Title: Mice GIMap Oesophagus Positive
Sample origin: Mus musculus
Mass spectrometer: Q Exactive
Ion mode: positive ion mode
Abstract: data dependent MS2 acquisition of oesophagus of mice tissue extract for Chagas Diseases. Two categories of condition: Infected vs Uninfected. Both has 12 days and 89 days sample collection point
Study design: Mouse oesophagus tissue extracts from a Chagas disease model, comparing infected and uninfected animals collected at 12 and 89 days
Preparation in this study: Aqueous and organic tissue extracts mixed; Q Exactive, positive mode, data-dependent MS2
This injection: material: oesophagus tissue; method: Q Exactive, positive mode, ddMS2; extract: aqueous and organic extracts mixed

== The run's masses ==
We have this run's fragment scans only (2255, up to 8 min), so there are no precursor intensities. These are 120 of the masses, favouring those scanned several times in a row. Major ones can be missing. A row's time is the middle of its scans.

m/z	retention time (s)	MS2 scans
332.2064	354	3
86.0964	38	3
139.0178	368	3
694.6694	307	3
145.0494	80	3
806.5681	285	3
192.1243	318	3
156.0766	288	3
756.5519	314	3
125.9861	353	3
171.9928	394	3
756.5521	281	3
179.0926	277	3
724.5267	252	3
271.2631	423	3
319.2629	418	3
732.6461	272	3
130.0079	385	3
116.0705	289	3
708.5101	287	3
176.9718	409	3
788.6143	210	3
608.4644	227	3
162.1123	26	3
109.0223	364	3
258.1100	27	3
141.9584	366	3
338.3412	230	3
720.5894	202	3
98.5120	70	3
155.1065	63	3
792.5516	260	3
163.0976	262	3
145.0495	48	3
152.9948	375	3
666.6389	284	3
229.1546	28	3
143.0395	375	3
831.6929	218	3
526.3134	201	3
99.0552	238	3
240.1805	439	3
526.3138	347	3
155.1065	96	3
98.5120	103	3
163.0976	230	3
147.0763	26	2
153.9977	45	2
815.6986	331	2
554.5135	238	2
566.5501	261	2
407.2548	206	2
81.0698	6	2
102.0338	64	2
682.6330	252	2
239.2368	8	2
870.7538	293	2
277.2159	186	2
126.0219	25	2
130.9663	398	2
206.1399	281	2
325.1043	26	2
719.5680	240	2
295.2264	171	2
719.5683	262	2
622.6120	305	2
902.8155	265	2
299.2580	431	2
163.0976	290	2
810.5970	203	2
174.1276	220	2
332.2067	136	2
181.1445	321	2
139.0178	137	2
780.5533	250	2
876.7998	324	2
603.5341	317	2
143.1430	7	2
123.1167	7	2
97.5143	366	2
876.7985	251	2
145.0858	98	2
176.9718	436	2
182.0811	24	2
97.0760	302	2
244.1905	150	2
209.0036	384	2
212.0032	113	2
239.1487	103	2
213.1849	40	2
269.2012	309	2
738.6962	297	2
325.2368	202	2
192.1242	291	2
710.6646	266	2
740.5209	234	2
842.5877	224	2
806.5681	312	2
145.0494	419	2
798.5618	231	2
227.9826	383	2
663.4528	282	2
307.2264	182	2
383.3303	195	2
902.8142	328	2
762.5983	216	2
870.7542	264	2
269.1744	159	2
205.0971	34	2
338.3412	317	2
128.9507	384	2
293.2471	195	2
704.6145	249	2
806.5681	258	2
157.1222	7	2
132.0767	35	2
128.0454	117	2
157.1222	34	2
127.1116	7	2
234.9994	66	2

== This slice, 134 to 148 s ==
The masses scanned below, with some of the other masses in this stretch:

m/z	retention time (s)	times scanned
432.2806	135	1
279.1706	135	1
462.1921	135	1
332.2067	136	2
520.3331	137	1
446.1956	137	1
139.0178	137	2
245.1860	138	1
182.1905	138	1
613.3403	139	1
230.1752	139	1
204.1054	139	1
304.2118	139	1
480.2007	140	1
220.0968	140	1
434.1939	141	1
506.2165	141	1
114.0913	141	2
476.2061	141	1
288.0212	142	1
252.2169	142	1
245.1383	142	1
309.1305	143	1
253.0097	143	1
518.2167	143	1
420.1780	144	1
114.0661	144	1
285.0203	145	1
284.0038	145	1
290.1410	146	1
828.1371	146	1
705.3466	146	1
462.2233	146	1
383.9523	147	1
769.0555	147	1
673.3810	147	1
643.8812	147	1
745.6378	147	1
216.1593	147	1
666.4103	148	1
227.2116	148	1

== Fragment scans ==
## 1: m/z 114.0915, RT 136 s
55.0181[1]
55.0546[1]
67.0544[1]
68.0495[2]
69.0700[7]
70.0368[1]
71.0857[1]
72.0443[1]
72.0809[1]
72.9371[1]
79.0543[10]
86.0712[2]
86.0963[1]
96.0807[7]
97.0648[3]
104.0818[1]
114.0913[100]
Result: [M+H]+ of C6H11NO, probably Caprolactam, OC1=NCCCCC1.
Possible structures for C6H11NO [M+H]+ (probability): Caprolactam, OC1=NCCCCC1, p=0.71 | Cyclohexanone oxime, ON=C1CCCCC1, p=0.07 | none of these, p=0.22
Peak formulas, by exact mass: 55.0181 = C3H3O+ | 55.0546 = C4H7+ | 67.0544 = C5H7+ | 68.0495 = C4H6N+ | 69.0700 = C5H9+ | 71.0857 = C5H11+ | 72.0443 = C3H6NO+ | 72.0809 = C4H10N+ | 79.0543 = C6H7+ | 86.0963 = C5H12N+ | 96.0807 = C6H10N+ | 97.0648 = C6H9O+ | 114.0913 = C6H12NO+ (precursor)

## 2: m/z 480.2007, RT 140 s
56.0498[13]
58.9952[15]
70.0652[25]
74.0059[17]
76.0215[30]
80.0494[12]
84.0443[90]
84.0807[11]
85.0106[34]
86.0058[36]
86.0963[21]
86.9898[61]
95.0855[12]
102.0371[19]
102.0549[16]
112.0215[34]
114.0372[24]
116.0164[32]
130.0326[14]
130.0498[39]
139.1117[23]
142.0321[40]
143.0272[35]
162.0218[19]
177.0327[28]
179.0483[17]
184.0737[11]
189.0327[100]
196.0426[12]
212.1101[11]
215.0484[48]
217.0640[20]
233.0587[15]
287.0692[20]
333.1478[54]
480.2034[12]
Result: Ion C19H34N3O9S+, likely [M+H]+ of C19H33N3O9S; structure open.
Peak formulas, by exact mass: 56.0498 = C3H6N+ | 58.9952 = C2H3S+ | 70.0652 = C4H8N+ | 74.0059 = C2H4NS+ | 76.0215 = C2H6NS+ | 80.0494 = C5H6N+ | 84.0443 = C4H6NO+ | 84.0807 = C5H10N+ | 85.0106 = C4H5S+ | 86.0058 = C3H4NS+ | 86.0963 = C5H12N+ | 86.9898 = C3H3OS+ | 95.0855 = C7H11+ | 102.0371 = C4H8NS+ | 102.0549 = C4H8NO2+ | 112.0215 = C5H6NS+ | 114.0372 = C5H8NS+ | 116.0164 = C4H6NOS+ | 130.0326 = C5H8NOS+ | 130.0498 = C5H8NO3+ | 139.1117 = C9H15O+ | 142.0321 = C6H8NOS+ | 143.0272 = C5H7N2OS+ | 162.0218 = C5H8NO3S+ | 196.0426 = C9H10NO2S+ | 212.1101 = C11H18NOS+ | 287.0692 = C11H15N2O5S+ | 333.1478 = C14H25N2O5S+ | 480.2034 = C19H34N3O9S+ (precursor)

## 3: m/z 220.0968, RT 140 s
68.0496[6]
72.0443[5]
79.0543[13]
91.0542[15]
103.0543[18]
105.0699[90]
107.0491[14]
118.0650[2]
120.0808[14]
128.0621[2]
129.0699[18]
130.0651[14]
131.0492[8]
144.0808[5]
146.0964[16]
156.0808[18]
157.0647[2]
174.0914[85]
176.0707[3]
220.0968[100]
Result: Composition C12H14NO3+; not identified further.
Peak formulas, by exact mass: 68.0496 = C4H6N+ | 72.0443 = C3H6NO+ | 79.0543 = C6H7+ | 91.0542 = C7H7+ | 103.0543 = C8H7+ | 105.0699 = C8H9+ | 107.0491 = C7H7O+ | 120.0808 = C8H10N+ | 129.0699 = C10H9+ | 130.0651 = C9H8N+ | 131.0492 = C9H7O+ | 144.0808 = C10H10N+ | 146.0964 = C10H12N+ | 156.0808 = C11H10N+ | 174.0914 = C11H12NO+ | 220.0968 = C12H14NO3+ (precursor)

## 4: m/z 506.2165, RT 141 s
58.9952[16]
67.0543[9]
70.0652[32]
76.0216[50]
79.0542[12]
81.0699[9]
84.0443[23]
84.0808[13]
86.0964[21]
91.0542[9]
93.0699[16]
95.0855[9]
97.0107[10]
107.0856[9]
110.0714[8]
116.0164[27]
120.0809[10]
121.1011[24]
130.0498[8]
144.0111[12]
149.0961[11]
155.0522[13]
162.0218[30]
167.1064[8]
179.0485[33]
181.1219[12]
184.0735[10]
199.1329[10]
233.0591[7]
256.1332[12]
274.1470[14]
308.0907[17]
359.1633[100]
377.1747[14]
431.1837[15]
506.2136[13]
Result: Ion C21H36N3O9S+, likely [M+H]+ of C21H35N3O9S; structure open.
Peak formulas, by exact mass: 58.9952 = C2H3S+ | 67.0543 = C5H7+ | 70.0652 = C4H8N+ | 76.0216 = C2H6NS+ | 79.0542 = C6H7+ | 81.0699 = C6H9+ | 84.0443 = C4H6NO+ | 84.0808 = C5H10N+ | 86.0964 = C5H12N+ | 91.0542 = C7H7+ | 93.0699 = C7H9+ | 95.0855 = C7H11+ | 97.0107 = C5H5S+ | 107.0856 = C8H11+ | 110.0714 = C5H8N3+ | 116.0164 = C4H6NOS+ | 120.0809 = C8H10N+ | 121.1011 = C9H13+ | 130.0498 = C5H8NO3+ | 144.0111 = C5H6NO2S+ | 149.0961 = C10H13O+ | 155.0522 = C8H11OS+ | 162.0218 = C5H8NO3S+ | 167.1064 = C10H15O2+ | 181.1219 = C11H17O2+ | 199.1329 = C11H19O3+ | 274.1470 = C13H24NO3S+ | 308.0907 = C10H18N3O6S+ | 359.1633 = C16H27N2O5S+ | 377.1747 = C16H29N2O6S+ | 431.1837 = C19H31N2O7S+ | 506.2136 = C21H36N3O9S+ (precursor)

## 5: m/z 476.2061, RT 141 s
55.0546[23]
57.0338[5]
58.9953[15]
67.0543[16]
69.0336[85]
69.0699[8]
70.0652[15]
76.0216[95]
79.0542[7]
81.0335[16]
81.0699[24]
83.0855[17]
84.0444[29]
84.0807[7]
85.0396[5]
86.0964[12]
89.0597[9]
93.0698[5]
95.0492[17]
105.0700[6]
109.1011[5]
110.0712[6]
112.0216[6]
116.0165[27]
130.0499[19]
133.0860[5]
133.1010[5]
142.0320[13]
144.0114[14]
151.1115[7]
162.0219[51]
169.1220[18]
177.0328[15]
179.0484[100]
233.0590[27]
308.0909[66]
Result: Best ion formula, uncertain: C20H34N3O8S+.
Possible structures for C20H33N3O8S [M+H]+ (probability): CCCCCC1OC1C(CC=O)SCC(NC(=O)CCC(N)C(=O)O)C(=O)NCC(=O)O (in silico), p=0.07 | CCCCCC(O)C(C=CC=O)SCC(NC(=O)CCC(N)C(=O)O)C(=O)NCC(=O)O (in silico), p=0.04 | none of these, p=0.89
Peak formulas, by exact mass: 55.0546 = C4H7+ | 57.0338 = C3H5O+ | 58.9953 = C2H3S+ | 67.0543 = C5H7+ | 69.0336 = C4H5O+ | 69.0699 = C5H9+ | 70.0652 = C4H8N+ | 76.0216 = C2H6NS+ | 79.0542 = C6H7+ | 81.0335 = C5H5O+ | 81.0699 = C6H9+ | 83.0855 = C6H11+ | 84.0444 = C4H6NO+ | 84.0807 = C5H10N+ | 85.0396 = C3H5N2O+ | 86.0964 = C5H12N+ | 89.0597 = C4H9O2+ | 93.0698 = C7H9+ | 95.0492 = C6H7O+ | 105.0700 = C8H9+ | 109.1011 = C8H13+ | 110.0712 = C5H8N3+ | 112.0216 = C5H6NS+ | 116.0165 = C4H6NOS+ | 130.0499 = C5H8NO3+ | 133.0860 = C6H13O3+ | 133.1010 = C10H13+ | 142.0320 = C6H8NOS+ | 144.0114 = C5H6NO2S+ | 151.1115 = C10H15O+ | 162.0219 = C5H8NO3S+ | 169.1220 = C10H17O2+ | 308.0909 = C10H18N3O6S+

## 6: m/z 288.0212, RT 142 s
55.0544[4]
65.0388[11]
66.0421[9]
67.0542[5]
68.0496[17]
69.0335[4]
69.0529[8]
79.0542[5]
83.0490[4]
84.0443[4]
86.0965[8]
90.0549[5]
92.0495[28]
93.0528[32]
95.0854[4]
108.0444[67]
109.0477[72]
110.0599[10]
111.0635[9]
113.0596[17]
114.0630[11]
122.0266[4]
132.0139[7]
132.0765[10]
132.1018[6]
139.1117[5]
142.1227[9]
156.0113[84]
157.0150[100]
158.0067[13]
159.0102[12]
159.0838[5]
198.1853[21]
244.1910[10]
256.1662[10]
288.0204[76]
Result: Best ion formula, uncertain: C10H11ClN3O3S+. This scan alone may not settle the call.
Possible structures for C10H10ClN3O3S [M+H]+ (probability): Cc1onc(NS(=O)(=O)c2ccc(N)cc2)c1Cl, p=0.41 | none of these, p=0.59
Peak formulas, by exact mass: 55.0544 = C4H7+ | 65.0388 = C5H5+ | 67.0542 = C5H7+ | 68.0496 = C4H6N+ | 69.0335 = C4H5O+ | 79.0542 = C6H7+ | 90.0549 = C3H8NO2+ | 92.0495 = C6H6N+ | 108.0444 = C6H6NO+ | 110.0599 = C6H8NO+ | 113.0596 = C6H9O2+ | 122.0266 = C3H8NO2S+ | 156.0113 = C6H6NO2S+ | 159.0102 = C6H7O3S+ | 288.0204 = C10H11ClN3O3S+ (precursor)

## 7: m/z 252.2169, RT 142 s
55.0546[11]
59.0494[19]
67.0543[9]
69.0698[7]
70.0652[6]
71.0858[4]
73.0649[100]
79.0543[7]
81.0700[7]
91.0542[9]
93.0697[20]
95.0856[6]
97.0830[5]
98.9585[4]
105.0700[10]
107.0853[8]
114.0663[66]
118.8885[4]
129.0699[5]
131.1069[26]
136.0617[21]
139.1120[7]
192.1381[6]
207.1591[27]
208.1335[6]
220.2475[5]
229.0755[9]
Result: Ion C12H30NO4+, likely [M+NH4]+ of C12H26O4; structure open. Class: Organooxygen compounds. This scan alone may not settle the call.
Possible structures for C12H26O4 [M+NH4]+ (probability): 2-[2-(2-ethoxypropoxy)propoxy]-1-methoxypropane, CCOC(C)COC(C)COC(C)COC, p=0.27 | 1-ethoxy-2-[2-(2-methoxypropoxy)propoxy]propane, CCOCC(C)OCC(C)OCC(C)OC, p=0.12 | none of these, p=0.61
Peak formulas, by exact mass: 55.0546 = C4H7+ | 59.0494 = C3H7O+ | 67.0543 = C5H7+ | 69.0698 = C5H9+ | 71.0858 = C5H11+ | 73.0649 = C4H9O+ | 79.0543 = C6H7+ | 81.0700 = C6H9+ | 91.0542 = C7H7+ | 93.0697 = C7H9+ | 95.0856 = C7H11+ | 105.0700 = C8H9+ | 107.0853 = C8H11+ | 131.1069 = C7H15O2+ | 139.1120 = C9H15O+ | 207.1591 = C10H23O4+

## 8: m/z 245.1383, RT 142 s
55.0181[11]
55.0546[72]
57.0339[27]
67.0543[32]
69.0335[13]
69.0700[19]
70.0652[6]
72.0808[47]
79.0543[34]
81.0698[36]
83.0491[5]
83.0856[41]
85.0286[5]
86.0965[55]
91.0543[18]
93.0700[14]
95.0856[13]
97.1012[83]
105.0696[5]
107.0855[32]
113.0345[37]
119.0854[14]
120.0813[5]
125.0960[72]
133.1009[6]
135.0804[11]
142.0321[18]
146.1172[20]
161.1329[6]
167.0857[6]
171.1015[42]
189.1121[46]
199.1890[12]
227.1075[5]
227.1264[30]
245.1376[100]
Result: Losses from the precursor: C6H10O5 to 83.0856. Small ions: 171.1015 C9H15O3+, 125.0960 C8H13O+, 107.0855 C8H11+, 97.1012 C7H13+, 95.0856 C7H11+, 93.0700 C7H9+, 86.0965 C5H12N+, 85.0286 C4H5O2+, 83.0856 C6H11+, 83.0491 C5H7O+, 81.0698 C6H9+, 79.0543 C6H7+, 72.0808 C4H10N+, 70.0652 C4H8N+, 69.0700 C5H9+, 69.0335 C4H5O+, 67.0543 C5H7+, 57.0339 C3H5O+, 55.0546 C4H7+, 55.0181 C3H3O+. Commonly read as 86.0965 (leucine or isoleucine immonium), though other structures fit. No formula scored well. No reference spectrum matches.

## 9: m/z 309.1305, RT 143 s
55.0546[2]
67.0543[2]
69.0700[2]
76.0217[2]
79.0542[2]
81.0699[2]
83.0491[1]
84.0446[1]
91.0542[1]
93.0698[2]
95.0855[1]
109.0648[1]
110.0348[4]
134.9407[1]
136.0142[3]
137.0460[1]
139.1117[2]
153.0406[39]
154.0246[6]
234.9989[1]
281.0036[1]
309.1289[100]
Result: Best ion formula, uncertain: C14H22NaO6+. This ion alone may not settle the call.

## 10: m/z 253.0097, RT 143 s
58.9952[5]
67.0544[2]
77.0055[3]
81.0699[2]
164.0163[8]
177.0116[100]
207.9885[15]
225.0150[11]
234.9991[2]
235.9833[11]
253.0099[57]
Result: [M+H]+ of C10H8N2O2S2; best candidate, uncertain: Oc1ccc2nc(C3=NC(O)CS3)sc2c1.
Possible structures for C10H8N2O2S2 [M+H]+ (probability): Oc1ccc2nc(C3=NC(O)CS3)sc2c1, p=0.63 | Oc1cccc2sc(C3=NC(O)CS3)nc12 (in silico), p=0.03 | none of these, p=0.34
Peak formulas, by exact mass: 58.9952 = C2H3S+ | 164.0163 = C8H6NOS+ | 177.0116 = C8H5N2OS+ | 207.9885 = C9H6NOS2+ | 225.0150 = C9H9N2OS2+ | 235.9833 = C10H6NO2S2+ | 253.0099 = C10H9N2O2S2+ (precursor)

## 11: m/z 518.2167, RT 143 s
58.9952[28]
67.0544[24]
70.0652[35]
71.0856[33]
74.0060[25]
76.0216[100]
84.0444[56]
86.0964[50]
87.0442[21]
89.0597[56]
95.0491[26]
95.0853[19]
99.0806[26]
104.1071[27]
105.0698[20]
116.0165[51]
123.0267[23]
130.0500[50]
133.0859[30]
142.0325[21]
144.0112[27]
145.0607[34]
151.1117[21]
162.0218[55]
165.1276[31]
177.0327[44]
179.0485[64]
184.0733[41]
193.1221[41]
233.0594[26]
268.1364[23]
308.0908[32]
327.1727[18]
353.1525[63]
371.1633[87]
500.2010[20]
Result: Small ions: 165.1276 C11H17O+, 151.1117 C10H15O+, 145.0607 C5H9N2O3+, 133.0859 C6H13O3+, 130.0500 C5H8NO3+, 105.0698 C8H9+, 104.1071 C5H14NO+, 99.0806 C6H11O+, 95.0853 C7H11+, 95.0491 C6H7O+, 89.0597 C4H9O2+, 87.0442 C4H7O2+, 86.0964 C5H12N+, 84.0444 C4H6NO+, 71.0856 C5H11+, 70.0652 C4H8N+, 67.0544 C5H7+. Commonly read as 133.0859 (polyethylene glycol unit), 104.1071 (choline), 89.0597 (polyethylene glycol unit), though other structures fit. Ranked ion formulas (unconfirmed): C22H36N3O9S+, score 0.28. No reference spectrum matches. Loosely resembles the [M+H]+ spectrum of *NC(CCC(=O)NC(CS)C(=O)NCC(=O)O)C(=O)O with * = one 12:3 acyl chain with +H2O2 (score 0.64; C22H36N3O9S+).

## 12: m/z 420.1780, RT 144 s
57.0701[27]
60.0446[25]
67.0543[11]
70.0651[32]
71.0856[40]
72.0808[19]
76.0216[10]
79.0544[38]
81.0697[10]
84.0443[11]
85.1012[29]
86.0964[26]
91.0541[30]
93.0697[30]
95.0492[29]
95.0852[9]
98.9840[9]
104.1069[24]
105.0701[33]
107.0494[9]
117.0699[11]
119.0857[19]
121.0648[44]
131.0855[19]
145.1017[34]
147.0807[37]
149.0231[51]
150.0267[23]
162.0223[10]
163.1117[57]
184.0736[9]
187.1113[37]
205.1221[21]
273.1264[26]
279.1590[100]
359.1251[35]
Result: Losses from the precursor: C2H8NO4P to 279.1590. Ranked ion formulas (unconfirmed): C18H31NO8P+, score 0.61; C23H27NNaO5+, score 0.21; C19H31ClNO7+, score 0.18. Assuming C18H31NO8P+: peaks explained: 359.1251 C16H24O7P+, 279.1590 C16H23O4+, 205.1221 C13H17O2+, 187.1113 C13H15O+, 184.0736 C5H15NO4P+, 163.1117 C11H15O+, 149.0231 C8H5O3+, 147.0807 C10H11O+, 145.1017 C11H13+, 131.0855 C10H11+, 121.0648 C8H9O+, 119.0857 C9H11+, 117.0699 C9H9+, 107.0494 C7H7O+, 105.0701 C8H9+, 104.1069 C5H14NO+, 98.9840 H4O4P+, 95.0852 C7H11+, 95.0492 C6H7O+, 93.0697 C7H9+, 91.0541 C7H7+, 86.0964 C5H12N+, 85.1012 C6H13+, 84.0443 C4H6NO+, 81.0697 C6H9+, 79.0544 C6H7+, 72.0808 C4H10N+, 71.0856 C5H11+, 70.0651 C4H8N+, 67.0543 C5H7+, 60.0446 C2H6NO+, 57.0701 C4H9+. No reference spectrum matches.

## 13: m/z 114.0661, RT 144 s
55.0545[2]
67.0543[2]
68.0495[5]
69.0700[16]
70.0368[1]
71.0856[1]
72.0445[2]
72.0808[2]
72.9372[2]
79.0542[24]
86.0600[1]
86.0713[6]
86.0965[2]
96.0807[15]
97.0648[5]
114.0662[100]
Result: Composition C4H8N3O+; not identified further.

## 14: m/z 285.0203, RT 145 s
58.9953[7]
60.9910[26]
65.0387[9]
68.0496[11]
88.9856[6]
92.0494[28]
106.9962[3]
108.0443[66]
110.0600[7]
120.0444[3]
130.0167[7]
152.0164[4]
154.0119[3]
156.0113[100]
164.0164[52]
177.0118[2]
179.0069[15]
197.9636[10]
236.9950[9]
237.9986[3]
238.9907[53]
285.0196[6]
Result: Best ion formula, uncertain: C10H10ClN4O2S+. The call may need more than this one scan.
Possible structures for C10H9ClN4O2S [M+H]+ (probability): Sulfachloropyridazine, Nc1ccc(S(=O)(=O)Nc2ccc(Cl)nn2)cc1, p=0.45 | Sulfaclozine, Nc1ccc(S(=O)(=O)Nc2cncc(Cl)n2)cc1, p=0.06 | none of these, p=0.49
Peak formulas, by exact mass: 58.9953 = C2H3S+ | 65.0387 = C5H5+ | 68.0496 = C4H6N+ | 92.0494 = C6H6N+ | 108.0443 = C6H6NO+ | 110.0600 = C6H8NO+ | 130.0167 = C4H5ClN3+ | 152.0164 = C7H6NOS+ | 156.0113 = C6H6NO2S+ | 164.0164 = C8H6NOS+ | 238.9907 = C9H6ClN3OS+• | 285.0196 = C10H10ClN4O2S+ (precursor)

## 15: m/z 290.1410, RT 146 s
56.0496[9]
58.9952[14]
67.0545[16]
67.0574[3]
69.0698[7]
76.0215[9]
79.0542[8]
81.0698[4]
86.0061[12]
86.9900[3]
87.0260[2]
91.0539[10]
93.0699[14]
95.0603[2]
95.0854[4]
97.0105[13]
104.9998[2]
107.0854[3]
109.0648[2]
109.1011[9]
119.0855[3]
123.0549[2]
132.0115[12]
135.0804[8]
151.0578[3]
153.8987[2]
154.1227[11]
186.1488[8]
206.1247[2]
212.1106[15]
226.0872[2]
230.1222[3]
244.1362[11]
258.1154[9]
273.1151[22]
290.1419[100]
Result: Ion C13H24NO4S+, likely [M+H]+ of C13H23NO4S; structure open. Class: Carboxylic acids and derivatives.
Possible structures for C13H23NO4S [M+H]+ (probability): COC(=O)CCCCCCCC1NC(C(=O)O)CS1 (in silico), p=0.19 | none of these, p=0.81
Peak formulas, by exact mass: 56.0496 = C3H6N+ | 58.9952 = C2H3S+ | 67.0545 = C5H7+ | 69.0698 = C5H9+ | 76.0215 = C2H6NS+ | 79.0542 = C6H7+ | 81.0698 = C6H9+ | 86.0061 = C3H4NS+ | 86.9900 = C3H3OS+ | 87.0260 = C4H7S+ | 91.0539 = C7H7+ | 93.0699 = C7H9+ | 95.0854 = C7H11+ | 97.0105 = C5H5S+ | 104.9998 = C3H5O2S+ | 107.0854 = C8H11+ | 109.0648 = C7H9O+ | 109.1011 = C8H13+ | 119.0855 = C9H11+ | 132.0115 = C4H6NO2S+ | 135.0804 = C9H11O+ | 151.0578 = C9H11S+ | 154.1227 = C9H16NO+ | 186.1488 = C10H20NO2+ | 212.1106 = C11H18NOS+ | 244.1362 = C12H22NO2S+ | 258.1154 = C12H20NO3S+ | 273.1151 = C13H21O4S+ | 290.1419 = C13H24NO4S+ (precursor)

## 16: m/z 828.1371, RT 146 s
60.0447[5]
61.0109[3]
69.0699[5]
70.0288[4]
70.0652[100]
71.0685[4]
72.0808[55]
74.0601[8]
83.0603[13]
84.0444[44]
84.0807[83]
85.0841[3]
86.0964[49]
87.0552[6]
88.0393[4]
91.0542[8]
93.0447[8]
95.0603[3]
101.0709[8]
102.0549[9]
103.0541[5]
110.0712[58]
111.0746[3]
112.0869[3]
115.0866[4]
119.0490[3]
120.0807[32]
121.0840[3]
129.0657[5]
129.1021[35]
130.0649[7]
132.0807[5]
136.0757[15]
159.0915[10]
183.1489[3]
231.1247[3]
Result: Small ions: 159.0915 C10H11N2+, 136.0757 C8H10NO+, 132.0807 C9H10N+, 130.0649 C9H8N+, 129.1021 C6H13N2O+, 120.0807 C8H10N+, 110.0712 C5H8N3+, 103.0541 C8H7+, 102.0549 C4H8NO2+, 101.0709 C4H9N2O+, 93.0447 C5H5N2+, 91.0542 C7H7+, 87.0552 C3H7N2O+, 86.0964 C5H12N+, 84.0807 C5H10N+, 84.0444 C4H6NO+, 83.0603 C4H7N2+, 74.0601 C3H8NO+, 72.0808 C4H10N+, 70.0652 C4H8N+. Commonly read as 120.0807 (phenylalanine immonium), 110.0712 (histidine immonium), 86.0964 (leucine or isoleucine immonium), though other structures fit. No formula scored well. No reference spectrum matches.

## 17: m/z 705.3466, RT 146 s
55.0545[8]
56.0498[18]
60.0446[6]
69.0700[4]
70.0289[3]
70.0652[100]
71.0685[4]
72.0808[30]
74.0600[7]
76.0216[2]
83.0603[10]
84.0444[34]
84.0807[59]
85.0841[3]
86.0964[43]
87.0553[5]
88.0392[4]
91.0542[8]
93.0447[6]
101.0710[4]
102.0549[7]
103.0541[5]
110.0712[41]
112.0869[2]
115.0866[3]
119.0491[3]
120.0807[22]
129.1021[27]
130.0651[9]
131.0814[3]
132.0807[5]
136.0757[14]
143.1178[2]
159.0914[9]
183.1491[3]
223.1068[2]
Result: Small ions: 159.0914 C10H11N2+, 136.0757 C8H10NO+, 130.0651 C9H8N+, 129.1021 C6H13N2O+, 120.0807 C8H10N+, 110.0712 C5H8N3+, 102.0549 C4H8NO2+, 93.0447 C5H5N2+, 91.0542 C7H7+, 87.0553 C3H7N2O+, 86.0964 C5H12N+, 84.0807 C5H10N+, 84.0444 C4H6NO+, 83.0603 C4H7N2+, 74.0600 C3H8NO+, 72.0808 C4H10N+, 70.0652 C4H8N+, 60.0446 C2H6NO+, 56.0498 C3H6N+, 55.0545 C4H7+. Commonly read as 120.0807 (phenylalanine immonium), 110.0712 (histidine immonium), 86.0964 (leucine or isoleucine immonium), though other structures fit. No formula scored well. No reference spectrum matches.

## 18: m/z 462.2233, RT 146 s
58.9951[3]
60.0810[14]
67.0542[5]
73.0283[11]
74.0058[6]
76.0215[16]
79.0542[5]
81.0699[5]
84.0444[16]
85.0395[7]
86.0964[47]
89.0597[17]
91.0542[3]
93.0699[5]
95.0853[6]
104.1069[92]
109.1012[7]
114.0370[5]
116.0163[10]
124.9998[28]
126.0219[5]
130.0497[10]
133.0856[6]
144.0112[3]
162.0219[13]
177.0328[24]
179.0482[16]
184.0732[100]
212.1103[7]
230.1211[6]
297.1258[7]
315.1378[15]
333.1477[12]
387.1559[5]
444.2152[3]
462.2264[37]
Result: Best ion formula, uncertain: C19H38NNaO8P+. This ion alone may not settle the call.
Peak formulas, by exact mass: 60.0810 = C3H10N+ | 67.0542 = C5H7+ | 73.0283 = C3H5O2+ | 79.0542 = C6H7+ | 81.0699 = C6H9+ | 84.0444 = C4H6NO+ | 86.0964 = C5H12N+ | 89.0597 = C4H9O2+ | 93.0699 = C7H9+ | 95.0853 = C7H11+ | 104.1069 = C5H14NO+ | 109.1012 = C8H13+ | 130.0497 = C5H8NO3+ | 133.0856 = C6H13O3+ | 179.0482 = C13H7O+ | 462.2264 = C19H38NNaO8P+ (precursor)

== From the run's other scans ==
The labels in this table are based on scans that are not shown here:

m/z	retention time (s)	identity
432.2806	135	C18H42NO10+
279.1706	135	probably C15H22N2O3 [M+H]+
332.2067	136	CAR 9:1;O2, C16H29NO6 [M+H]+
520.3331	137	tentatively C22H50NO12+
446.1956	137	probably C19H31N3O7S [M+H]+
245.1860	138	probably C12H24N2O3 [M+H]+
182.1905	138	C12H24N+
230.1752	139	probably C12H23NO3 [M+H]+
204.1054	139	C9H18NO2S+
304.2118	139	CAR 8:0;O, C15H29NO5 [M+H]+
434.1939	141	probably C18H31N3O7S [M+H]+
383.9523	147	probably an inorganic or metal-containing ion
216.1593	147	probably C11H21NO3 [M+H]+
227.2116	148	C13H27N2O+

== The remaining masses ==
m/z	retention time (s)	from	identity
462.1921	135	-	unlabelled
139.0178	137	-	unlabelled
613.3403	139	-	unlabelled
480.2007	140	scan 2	probably C19H33N3O9S [M+H]+
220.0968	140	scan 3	C12H14NO3+
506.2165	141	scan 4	probably C21H35N3O9S [M+H]+
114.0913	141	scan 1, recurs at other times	likely Caprolactam, C6H11NO [M+H]+, usually a lab contaminant (perhaps background, or a peak's tail)
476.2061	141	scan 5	tentatively C20H34N3O8S+
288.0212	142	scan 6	tentatively C10H11ClN3O3S+
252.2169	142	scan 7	probably C12H26O4 [M+NH4]+
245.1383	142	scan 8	unlabelled
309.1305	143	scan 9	tentatively C14H22NaO6+
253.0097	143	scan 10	tentatively Oc1ccc2nc(C3=NC(O)CS3)sc2c1, C10H8N2O2S2 [M+H]+
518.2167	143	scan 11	unlabelled
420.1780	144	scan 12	unlabelled
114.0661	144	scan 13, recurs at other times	probably C4H8N3O+ (perhaps background, or a peak's tail)
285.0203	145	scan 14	tentatively C10H10ClN4O2S+
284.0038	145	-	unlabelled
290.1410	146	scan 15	probably C13H23NO4S [M+H]+
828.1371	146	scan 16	unlabelled
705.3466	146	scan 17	unlabelled
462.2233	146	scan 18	tentatively C19H38NNaO8P+
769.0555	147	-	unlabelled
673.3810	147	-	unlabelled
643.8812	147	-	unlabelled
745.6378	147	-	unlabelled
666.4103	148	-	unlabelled